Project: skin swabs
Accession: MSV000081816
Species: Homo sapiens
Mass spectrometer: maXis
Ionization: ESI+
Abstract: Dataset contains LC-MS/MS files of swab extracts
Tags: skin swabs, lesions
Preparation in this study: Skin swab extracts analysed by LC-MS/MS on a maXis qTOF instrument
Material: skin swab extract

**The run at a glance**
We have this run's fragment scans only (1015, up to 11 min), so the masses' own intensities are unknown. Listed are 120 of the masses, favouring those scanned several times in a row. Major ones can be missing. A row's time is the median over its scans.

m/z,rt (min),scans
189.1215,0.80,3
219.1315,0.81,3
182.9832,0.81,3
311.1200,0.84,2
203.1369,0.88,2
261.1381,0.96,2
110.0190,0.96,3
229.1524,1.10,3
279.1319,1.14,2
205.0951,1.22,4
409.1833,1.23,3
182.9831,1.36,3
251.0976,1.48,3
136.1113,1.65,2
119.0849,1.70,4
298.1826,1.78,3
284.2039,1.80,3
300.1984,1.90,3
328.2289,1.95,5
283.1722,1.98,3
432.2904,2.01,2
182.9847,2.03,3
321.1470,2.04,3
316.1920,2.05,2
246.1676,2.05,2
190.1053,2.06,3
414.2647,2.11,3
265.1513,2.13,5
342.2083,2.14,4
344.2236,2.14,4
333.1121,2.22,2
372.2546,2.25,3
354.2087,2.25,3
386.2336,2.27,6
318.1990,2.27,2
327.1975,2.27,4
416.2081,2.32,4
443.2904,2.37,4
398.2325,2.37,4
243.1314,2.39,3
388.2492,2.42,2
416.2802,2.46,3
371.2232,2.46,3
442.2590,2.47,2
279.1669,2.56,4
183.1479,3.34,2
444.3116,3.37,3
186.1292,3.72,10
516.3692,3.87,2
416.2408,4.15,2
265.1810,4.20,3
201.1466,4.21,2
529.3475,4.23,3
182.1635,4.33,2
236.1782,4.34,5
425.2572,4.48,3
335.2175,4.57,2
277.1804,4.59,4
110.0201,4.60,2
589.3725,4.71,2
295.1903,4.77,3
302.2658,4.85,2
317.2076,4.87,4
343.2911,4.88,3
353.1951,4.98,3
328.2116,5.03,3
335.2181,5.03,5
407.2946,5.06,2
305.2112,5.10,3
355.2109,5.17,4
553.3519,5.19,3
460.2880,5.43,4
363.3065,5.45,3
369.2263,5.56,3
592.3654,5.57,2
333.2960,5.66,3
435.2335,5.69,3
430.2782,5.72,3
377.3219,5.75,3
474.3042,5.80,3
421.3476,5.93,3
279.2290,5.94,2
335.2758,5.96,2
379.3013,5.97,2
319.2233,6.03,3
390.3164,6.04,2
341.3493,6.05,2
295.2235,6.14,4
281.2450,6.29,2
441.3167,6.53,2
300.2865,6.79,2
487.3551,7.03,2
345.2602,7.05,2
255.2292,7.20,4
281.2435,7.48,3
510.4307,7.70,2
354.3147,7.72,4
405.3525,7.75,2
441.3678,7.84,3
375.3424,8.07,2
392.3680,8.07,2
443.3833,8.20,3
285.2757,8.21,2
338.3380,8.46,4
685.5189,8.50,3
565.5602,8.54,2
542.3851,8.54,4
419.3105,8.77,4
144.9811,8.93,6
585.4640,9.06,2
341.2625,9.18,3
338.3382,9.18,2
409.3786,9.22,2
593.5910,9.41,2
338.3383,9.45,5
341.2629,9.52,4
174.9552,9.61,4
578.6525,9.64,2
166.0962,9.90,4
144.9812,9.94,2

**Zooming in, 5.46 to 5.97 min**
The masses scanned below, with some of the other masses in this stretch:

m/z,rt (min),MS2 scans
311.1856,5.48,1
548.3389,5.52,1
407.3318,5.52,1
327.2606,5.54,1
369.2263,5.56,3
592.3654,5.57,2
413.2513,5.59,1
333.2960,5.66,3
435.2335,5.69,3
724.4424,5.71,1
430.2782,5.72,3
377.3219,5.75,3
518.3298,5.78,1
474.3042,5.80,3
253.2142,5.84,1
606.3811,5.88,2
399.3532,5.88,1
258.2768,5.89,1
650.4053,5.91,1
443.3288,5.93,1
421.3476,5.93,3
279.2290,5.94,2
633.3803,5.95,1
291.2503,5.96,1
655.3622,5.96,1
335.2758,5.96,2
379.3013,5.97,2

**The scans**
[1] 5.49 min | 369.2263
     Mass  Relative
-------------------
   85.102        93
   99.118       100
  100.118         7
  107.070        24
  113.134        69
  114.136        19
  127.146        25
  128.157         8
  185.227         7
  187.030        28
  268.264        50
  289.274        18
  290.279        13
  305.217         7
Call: C17H37O6S+; most likely C17H36O6S as [M+H]+. No structure assigned. (p = 0.84). Class: Organic sulfuric acids and derivatives. This scan alone may not settle the call.
Assigned peaks:
- m/z 85.102 C6H13+
- m/z 99.118 C7H15+
- m/z 107.070 C4H11O3+
- m/z 113.134 C8H17+
- m/z 127.146 C9H19+
- m/z 185.227 C13H29+ (C4H8O6S lost)
- m/z 289.274 C17H37O3+ (SO3 lost)
- m/z 305.217 C16H33O3S+ (CH2O2 + H2O lost)
Chance of each structure for C17H36O6S [M+H]+:
- 2-(2-tridecoxyethoxy)ethyl hydrogen sulfate, CCCCCCCCCCCCCOCCOCCOS(=O)(=O)O, p=0.22
- 2-(2-tridecan-2-yloxyethoxy)ethyl hydrogen sulfate, CCCCCCCCCCCC(C)OCCOCCOS(=O)(=O)O, p=0.05
- not listed, p=0.73

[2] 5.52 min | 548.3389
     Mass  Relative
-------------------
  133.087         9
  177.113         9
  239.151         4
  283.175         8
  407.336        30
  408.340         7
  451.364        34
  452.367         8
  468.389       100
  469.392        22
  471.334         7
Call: Ion formula probably C29H51NNaO5S+. Some main peaks are unassigned, so the spectrum may be mixed.

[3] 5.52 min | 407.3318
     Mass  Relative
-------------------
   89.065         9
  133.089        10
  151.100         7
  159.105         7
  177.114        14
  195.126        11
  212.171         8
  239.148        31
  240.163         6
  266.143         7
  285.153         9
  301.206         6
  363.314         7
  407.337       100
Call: Unassigned.

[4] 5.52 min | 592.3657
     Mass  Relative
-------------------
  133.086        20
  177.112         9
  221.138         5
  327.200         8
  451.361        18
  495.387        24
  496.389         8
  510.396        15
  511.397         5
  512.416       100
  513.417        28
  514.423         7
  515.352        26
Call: Ion formula probably C26H58NO11S+. This scan alone may not settle the call.

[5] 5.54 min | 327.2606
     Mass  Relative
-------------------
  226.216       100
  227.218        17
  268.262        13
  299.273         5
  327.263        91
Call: C18H35N2O3+; most likely C18H34N2O3 as [M+H]+. No structure assigned. (p = 0.85).
Assigned peaks:
- m/z 226.216 C14H28NO+ (C4H7NO2 lost)
- m/z 268.262 C17H34NO+ (CHNO2 lost)
- m/z 327.263 precursor

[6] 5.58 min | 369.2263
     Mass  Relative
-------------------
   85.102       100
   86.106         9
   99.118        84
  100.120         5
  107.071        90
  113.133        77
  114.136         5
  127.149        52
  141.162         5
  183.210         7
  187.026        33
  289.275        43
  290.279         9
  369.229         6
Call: C17H37O6S+; most likely C17H36O6S as [M+H]+. No structure assigned. This scan alone may not settle the call. (p = 0.87).
Assigned peaks:
- m/z 85.102 C6H13+
- m/z 99.118 C7H15+
- m/z 107.071 C4H11O3+
- m/z 113.133 C8H17+
- m/z 127.149 C9H19+
- m/z 141.162 C10H21+
- m/z 183.210 C13H27+ (C4H10O6S lost)
- m/z 187.026 C4H11O6S+ (C13H26 lost)
- m/z 289.275 C17H37O3+ (SO3 lost)
- m/z 369.229 precursor
Chance of each structure for C17H36O6S [M+H]+:
- 2-(2-tridecoxyethoxy)ethyl hydrogen sulfate, CCCCCCCCCCCCCOCCOCCOS(=O)(=O)O, p=0.22
- 2-(2-tridecan-2-yloxyethoxy)ethyl hydrogen sulfate, CCCCCCCCCCCC(C)OCCOCCOS(=O)(=O)O, p=0.05
- not listed, p=0.73

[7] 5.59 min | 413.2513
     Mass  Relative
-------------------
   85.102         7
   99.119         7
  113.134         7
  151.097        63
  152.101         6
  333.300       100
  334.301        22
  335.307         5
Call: [M+H]+ of C19H40O7S; a weak lead is 2-[2-(2-tridecoxyethoxy)ethoxy]ethyl hydrogen sulfate, CCCCCCCCCCCCCOCCOCCOCCOS(=O)(=O)O or something close to it. (p = 0.60).
Assigned peaks:
- m/z 85.102 C6H13+
- m/z 151.097 C6H15O4+
- m/z 333.300 C19H41O4+ (SO3 lost)

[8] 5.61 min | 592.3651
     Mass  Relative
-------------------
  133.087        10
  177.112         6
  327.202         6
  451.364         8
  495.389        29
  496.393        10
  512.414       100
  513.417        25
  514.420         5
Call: Ion formula probably C26H58NO11S+.

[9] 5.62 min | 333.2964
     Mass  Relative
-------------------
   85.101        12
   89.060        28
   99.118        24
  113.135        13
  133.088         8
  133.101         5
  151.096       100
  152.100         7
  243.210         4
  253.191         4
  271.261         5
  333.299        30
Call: [M+H]+ of C19H40O4; a weak lead is 2-[2-(2-tridecoxyethoxy)ethoxy]ethanol, CCCCCCCCCCCCCOCCOCCOCCO or something close to it. (p = 0.51).
Assigned peaks:
- m/z 85.101 C6H13+
- m/z 99.118 C7H15+
- m/z 133.101 C10H13+
- m/z 151.096 C6H15O4+ (C13H26 lost)
- m/z 271.261 C17H35O2+ (C2H6O2 lost)
- m/z 333.299 precursor
Chance of each structure for C19H40O4 [M+H]+:
- 2-[2-(2-tridecoxyethoxy)ethoxy]ethanol, CCCCCCCCCCCCCOCCOCCOCCO, p=0.31
- not listed, p=0.69

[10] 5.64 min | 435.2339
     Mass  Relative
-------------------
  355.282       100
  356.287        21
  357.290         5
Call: C19H40NaO7S+; most likely C19H40O7S as [M+Na]+. No structure assigned. (p = 0.89). Class: Organic sulfuric acids and derivatives.
Assigned peaks:
- m/z 355.282 C19H40NaO4+ (SO3 lost)
Chance of each structure for C19H40O7S [M+Na]+:
- 2-[2-(2-tridecoxyethoxy)ethoxy]ethyl hydrogen sulfate, CCCCCCCCCCCCCOCCOCCOCCOS(=O)(=O)O, p=0.40
- not listed, p=0.60

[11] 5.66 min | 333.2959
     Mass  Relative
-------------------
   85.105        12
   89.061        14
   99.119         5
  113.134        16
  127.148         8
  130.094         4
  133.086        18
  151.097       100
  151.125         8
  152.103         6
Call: [M+H]+ of C19H40O4; a weak lead is 2-[2-(2-tridecoxyethoxy)ethoxy]ethanol, CCCCCCCCCCCCCOCCOCCOCCO or something close to it. (p = 0.51). Class: Organooxygen compounds.
Assigned peaks:
- m/z 113.134 C8H17+
- m/z 127.148 C9H19+
- m/z 151.097 C6H15O4+ (C13H26 lost)
Chance of each structure for C19H40O4 [M+H]+:
- 2-[2-(2-tridecoxyethoxy)ethoxy]ethanol, CCCCCCCCCCCCCOCCOCCOCCO, p=0.32
- not listed, p=0.68

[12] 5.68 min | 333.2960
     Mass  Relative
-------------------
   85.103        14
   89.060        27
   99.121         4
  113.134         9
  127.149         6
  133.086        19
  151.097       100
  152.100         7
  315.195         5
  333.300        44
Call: [M+H]+ of C19H40O4; a weak lead is 2-[2-(2-tridecoxyethoxy)ethoxy]ethanol, CCCCCCCCCCCCCOCCOCCOCCO or something close to it. (p = 0.51). Class: Organooxygen compounds.
Assigned peaks:
- m/z 85.103 C6H13+
- m/z 113.134 C8H17+
- m/z 127.149 C9H19+
- m/z 151.097 C6H15O4+ (C13H26 lost)
- m/z 333.300 precursor
Chance of each structure for C19H40O4 [M+H]+:
- 2-[2-(2-tridecoxyethoxy)ethoxy]ethanol, CCCCCCCCCCCCCOCCOCCOCCO, p=0.32
- not listed, p=0.68

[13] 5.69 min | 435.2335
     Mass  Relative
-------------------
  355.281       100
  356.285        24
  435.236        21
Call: C19H40NaO7S+; most likely C19H40O7S as [M+Na]+. No structure assigned. (p = 0.89).
Assigned peaks:
- m/z 355.281 C19H40NaO4+ (SO3 lost)
- m/z 435.236 precursor
Chance of each structure for C19H40O7S [M+Na]+:
- 2-[2-(2-tridecoxyethoxy)ethoxy]ethyl hydrogen sulfate, CCCCCCCCCCCCCOCCOCCOCCOS(=O)(=O)O, p=0.40
- not listed, p=0.60

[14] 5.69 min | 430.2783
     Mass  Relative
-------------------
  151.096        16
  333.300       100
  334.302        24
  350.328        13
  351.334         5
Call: Elutes with scan 10, and the two masses fit one molecule, C19H40O7S, as [M+Na]+ there and [M+NH4]+ here. [M+NH4]+ of C19H40O7S; a weak lead is 2-[2-(2-tridecoxyethoxy)ethoxy]ethyl hydrogen sulfate, CCCCCCCCCCCCCOCCOCCOCCOS(=O)(=O)O or something close to it. (p = 0.65).
Assigned peaks:
- m/z 151.096 C6H15O4+
- m/z 333.300 C19H41O4+ (H3NO3S lost)

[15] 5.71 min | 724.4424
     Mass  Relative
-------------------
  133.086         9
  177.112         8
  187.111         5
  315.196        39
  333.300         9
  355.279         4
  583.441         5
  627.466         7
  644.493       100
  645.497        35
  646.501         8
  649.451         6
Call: Tentative formulas, best first: C39H68NO7P2+ 0.09.

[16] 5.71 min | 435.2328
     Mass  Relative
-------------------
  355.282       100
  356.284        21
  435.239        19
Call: Comes out with scan 14, and the two masses fit one molecule, C19H40O7S, as [M+NH4]+ there and [M+Na]+ here. The ion is then C19H40NaO7S+.
Assigned peaks:
- m/z 355.282 C19H40NaO4+ (SO3 lost)
- m/z 435.239 precursor
Chance of each structure for C19H40O7S [M+Na]+:
- 2-[2-(2-tridecoxyethoxy)ethoxy]ethyl hydrogen sulfate, CCCCCCCCCCCCCOCCOCCOCCOS(=O)(=O)O, p=0.32
- not listed, p=0.68

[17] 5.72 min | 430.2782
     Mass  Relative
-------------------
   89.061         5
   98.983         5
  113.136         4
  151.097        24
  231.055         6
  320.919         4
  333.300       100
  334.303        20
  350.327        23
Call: Comes out with scan 10, and the two masses fit one molecule, C19H40O7S, as [M+Na]+ there and [M+NH4]+ here. [M+NH4]+ of C19H40O7S; a weak lead is 2-[2-(2-tridecoxyethoxy)ethoxy]ethyl hydrogen sulfate, CCCCCCCCCCCCCOCCOCCOCCOS(=O)(=O)O or something close to it. (p = 0.65). Class: Organic sulfuric acids and derivatives.
Assigned peaks:
- m/z 89.061 C4H9O2+
- m/z 151.097 C6H15O4+
- m/z 333.300 C19H41O4+ (H3NO3S lost)

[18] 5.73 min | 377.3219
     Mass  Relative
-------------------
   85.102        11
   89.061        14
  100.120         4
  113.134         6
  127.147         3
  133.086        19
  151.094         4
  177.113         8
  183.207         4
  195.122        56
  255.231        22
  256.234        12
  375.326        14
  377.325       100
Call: C21H45O5+; most likely C21H44O5 as [M+H]+. No structure assigned. This scan alone may not settle the call. (p = 0.90).
Assigned peaks:
- m/z 85.102 C6H13+
- m/z 113.134 C8H17+
- m/z 127.147 C9H19+
- m/z 195.122 C8H19O5+ (C13H26 lost)
- m/z 377.325 precursor
Chance of each structure for C21H44O5 [M+H]+:
- 2-[2-[2-(2-tridecoxyethoxy)ethoxy]ethoxy]ethanol, CCCCCCCCCCCCCOCCOCCOCCOCCO, p=0.39
- 2-[2-[2-[2-(11-methyldodecoxy)ethoxy]ethoxy]ethoxy]ethanol, CC(C)CCCCCCCCCCOCCOCCOCCOCCO, p=0.04
- not listed, p=0.57

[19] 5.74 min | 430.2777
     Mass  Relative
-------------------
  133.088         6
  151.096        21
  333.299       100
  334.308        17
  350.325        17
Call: Comes out with scan 10, and the two masses fit one molecule, C19H40O7S, as [M+Na]+ there and [M+NH4]+ here. [M+NH4]+ of C19H40O7S; a weak lead is 2-[2-(2-tridecoxyethoxy)ethoxy]ethyl hydrogen sulfate, CCCCCCCCCCCCCOCCOCCOCCOS(=O)(=O)O or something close to it. (p = 0.65).
Assigned peaks:
- m/z 151.096 C6H15O4+
- m/z 333.299 C19H41O4+ (H3NO3S lost)

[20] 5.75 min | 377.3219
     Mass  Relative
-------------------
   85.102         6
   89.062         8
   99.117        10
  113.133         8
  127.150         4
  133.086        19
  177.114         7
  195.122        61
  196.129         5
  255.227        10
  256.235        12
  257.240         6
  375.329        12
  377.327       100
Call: C21H45O5+; most likely C21H44O5 as [M+H]+. No structure assigned. This scan alone may not settle the call. (p = 0.92).
Assigned peaks:
- m/z 85.102 C6H13+
- m/z 99.117 C7H15+
- m/z 113.133 C8H17+
- m/z 127.150 C9H19+
- m/z 195.122 C8H19O5+ (C13H26 lost)
- m/z 377.327 precursor
Chance of each structure for C21H44O5 [M+H]+:
- 2-[2-[2-(2-tridecoxyethoxy)ethoxy]ethoxy]ethanol, CCCCCCCCCCCCCOCCOCCOCCOCCO, p=0.39
- 2-[2-[2-[2-(11-methyldodecoxy)ethoxy]ethoxy]ethoxy]ethanol, CC(C)CCCCCCCCCCOCCOCCOCCOCCO, p=0.04
- not listed, p=0.57

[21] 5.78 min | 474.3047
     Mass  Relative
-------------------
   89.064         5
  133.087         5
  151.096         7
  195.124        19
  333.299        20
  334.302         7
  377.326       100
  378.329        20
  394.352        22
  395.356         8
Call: [M+NH4]+ of C21H44O8S; a weak lead is CCCCCCCCCCCCCOCCOCCOCCOCCOS(=O)(=O)O or something close to it. (p = 0.52). Class: Organic sulfuric acids and derivatives.
Assigned peaks:
- m/z 133.087 C6H13O3+
- m/z 151.096 C6H15O4+
- m/z 195.124 C8H19O5+
- m/z 333.299 C19H41O4+ (C2H7NO4S lost)
- m/z 377.326 C21H45O5+ (H3NO3S lost)

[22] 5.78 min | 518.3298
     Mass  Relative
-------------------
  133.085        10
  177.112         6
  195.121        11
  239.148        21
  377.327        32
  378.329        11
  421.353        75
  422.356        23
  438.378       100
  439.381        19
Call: Ion formula probably C23H52NO9S+.

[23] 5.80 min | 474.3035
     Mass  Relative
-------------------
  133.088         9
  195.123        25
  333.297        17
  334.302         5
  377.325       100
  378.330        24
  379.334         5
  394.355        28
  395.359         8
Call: [M+NH4]+ of C21H44O8S; a weak lead is CCCCCCCCCCCCCOCCOCCOCCOCCOS(=O)(=O)O or something close to it. (p = 0.52).
Assigned peaks:
- m/z 195.123 C8H19O5+
- m/z 333.297 C19H41O4+ (C2H7NO4S lost)
- m/z 377.325 C21H45O5+ (H3NO3S lost)

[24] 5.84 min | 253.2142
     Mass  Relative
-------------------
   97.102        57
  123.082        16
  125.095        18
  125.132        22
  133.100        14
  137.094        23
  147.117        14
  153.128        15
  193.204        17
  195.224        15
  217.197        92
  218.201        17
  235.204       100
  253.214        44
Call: Ion formula probably C16H29O2+. (p = 0.83).
Assigned peaks:
- m/z 97.102 C7H13+ (C9H16O2 lost)
- m/z 123.082 C8H11O+ (C8H18O lost)
- m/z 125.095 C8H13O+ (C8H16O lost)
- m/z 125.132 C9H17+ (C7H12O2 lost)
- m/z 133.100 C10H13+
- m/z 153.128 C10H17O+ (C6H12O lost)
- m/z 217.197 C16H25+ (2 H2O lost)
- m/z 235.204 C16H27O+ (H2O lost)
- m/z 253.214 precursor
Chance of each structure for C16H28O2 [M+H]+:
- 12-pentyl-1-oxacyclododec-7-en-2-one, CCCCCC1CCCC=CCCCCC(=O)O1, p=0.14
- 5-[3-(2,4-diethylcyclopentyl)propyl]oxolan-2-one, CCC1CC(CC)C(CCCC2CCC(=O)O2)C1, p=0.03
- not listed, p=0.83

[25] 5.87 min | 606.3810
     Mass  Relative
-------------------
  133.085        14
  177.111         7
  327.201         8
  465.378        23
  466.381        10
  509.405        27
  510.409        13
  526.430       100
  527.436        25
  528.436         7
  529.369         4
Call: Ion formula probably C27H60NO11S+.

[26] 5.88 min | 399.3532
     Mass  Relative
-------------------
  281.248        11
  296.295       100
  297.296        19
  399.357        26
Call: Likely pendecamaine, CCCCCCCCCCCCCCCC(=O)NCCC[N+](C)(C)CC(=O)[O-] or a close isomer (C23H46N2O3, [M+H]+). (p = 0.80).
Assigned peaks:
- m/z 281.248 C18H33O2+ (C5H14N2O lost)
- m/z 296.295 C19H38NO+ (C4H9NO2 lost)
- m/z 399.357 precursor

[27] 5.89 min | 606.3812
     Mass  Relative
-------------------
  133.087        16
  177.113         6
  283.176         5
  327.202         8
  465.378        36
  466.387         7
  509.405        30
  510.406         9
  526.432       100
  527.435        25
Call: Ion formula probably C27H60NO11S+.

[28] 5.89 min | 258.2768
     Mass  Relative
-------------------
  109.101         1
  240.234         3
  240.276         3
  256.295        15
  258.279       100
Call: Ion formula probably C16H36NO+. This scan alone may not settle the call.

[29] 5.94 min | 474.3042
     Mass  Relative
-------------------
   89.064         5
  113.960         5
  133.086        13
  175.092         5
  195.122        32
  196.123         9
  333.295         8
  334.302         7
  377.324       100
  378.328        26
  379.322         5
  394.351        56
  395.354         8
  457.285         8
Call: C21H48NO8S+; most likely C21H44O8S as [M+NH4]+. No structure assigned. (p = 0.77). Class: Organic sulfuric acids and derivatives.
Assigned peaks:
- m/z 133.086 C6H13O3+
- m/z 377.324 C21H45O5+ (H3NO3S lost)
- m/z 457.285 C21H45O8S+ (NH3 lost)
Chance of each structure for C21H44O8S [M+NH4]+:
- CCCCCCCCCCCCCOCCOCCOCCOCCOS(=O)(=O)O, p=0.52
- not listed, p=0.48

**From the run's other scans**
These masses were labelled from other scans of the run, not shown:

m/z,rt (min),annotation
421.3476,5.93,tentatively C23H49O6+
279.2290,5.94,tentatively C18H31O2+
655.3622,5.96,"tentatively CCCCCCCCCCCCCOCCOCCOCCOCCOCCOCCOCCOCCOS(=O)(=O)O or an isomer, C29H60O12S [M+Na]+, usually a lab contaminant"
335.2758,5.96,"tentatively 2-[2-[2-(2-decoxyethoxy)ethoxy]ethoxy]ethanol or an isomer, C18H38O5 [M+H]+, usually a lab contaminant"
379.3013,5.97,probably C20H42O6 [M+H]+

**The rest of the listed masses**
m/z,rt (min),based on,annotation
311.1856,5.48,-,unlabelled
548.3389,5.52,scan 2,tentatively C29H51NNaO5S+ (the spectrum may be mixed)
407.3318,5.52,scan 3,unlabelled
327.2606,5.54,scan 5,probably C18H34N2O3 [M+H]+
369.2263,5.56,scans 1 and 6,probably C17H36O6S [M+H]+
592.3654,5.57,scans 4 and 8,tentatively C26H58NO11S+
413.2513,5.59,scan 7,"tentatively 2-[2-(2-tridecoxyethoxy)ethoxy]ethyl hydrogen sulfate or an isomer, C19H40O7S [M+H]+, usually a lab contaminant"
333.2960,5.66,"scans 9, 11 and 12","tentatively 2-[2-(2-tridecoxyethoxy)ethoxy]ethanol or an isomer, C19H40O4 [M+H]+, usually a lab contaminant"
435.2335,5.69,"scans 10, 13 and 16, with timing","probably [M+Na]+ of the molecule that gives 430.2782 (C19H40O7S), usually a lab contaminant"
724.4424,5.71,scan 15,unlabelled
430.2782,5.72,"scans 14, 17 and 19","tentatively 2-[2-(2-tridecoxyethoxy)ethoxy]ethyl hydrogen sulfate or an isomer, C19H40O7S [M+NH4]+, usually a lab contaminant"
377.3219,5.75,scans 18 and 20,probably C21H44O5 [M+H]+
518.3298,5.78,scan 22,tentatively C23H52NO9S+
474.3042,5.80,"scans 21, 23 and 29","tentatively CCCCCCCCCCCCCOCCOCCOCCOCCOS(=O)(=O)O or an isomer, C21H44O8S [M+NH4]+, usually a lab contaminant"
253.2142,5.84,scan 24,tentatively C16H29O2+
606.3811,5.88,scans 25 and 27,tentatively C27H60NO11S+
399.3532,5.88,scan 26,"likely pendecamaine or an isomer, C23H46N2O3 [M+H]+, usually a lab contaminant"
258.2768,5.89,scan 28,tentatively C16H36NO+
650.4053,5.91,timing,"probably [M+NH4]+ of the molecule that gives 655.3622 (C29H60O12S), usually a lab contaminant"
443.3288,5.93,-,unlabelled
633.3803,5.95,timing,"probably [M+H]+ of the molecule that gives 655.3622 (C29H60O12S), usually a lab contaminant"
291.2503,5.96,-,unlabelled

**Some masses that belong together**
- At 5.72 min, 2 masses probably come from one molecule, tentatively 2-[2-(2-tridecoxyethoxy)ethoxy]ethyl hydrogen sulfate or an isomer (C19H40O7S), usually a lab contaminant: 430.2782 [M+NH4]+ and 435.2335 [M+Na]+.
- At 5.96 min, 3 masses probably come from one molecule, tentatively CCCCCCCCCCCCCOCCOCCOCCOCCOCCOCCOCCOCCOS(=O)(=O)O or an isomer (C29H60O12S), usually a lab contaminant: 655.3622 [M+Na]+, 633.3803 [M+H]+ and 650.4053 [M+NH4]+.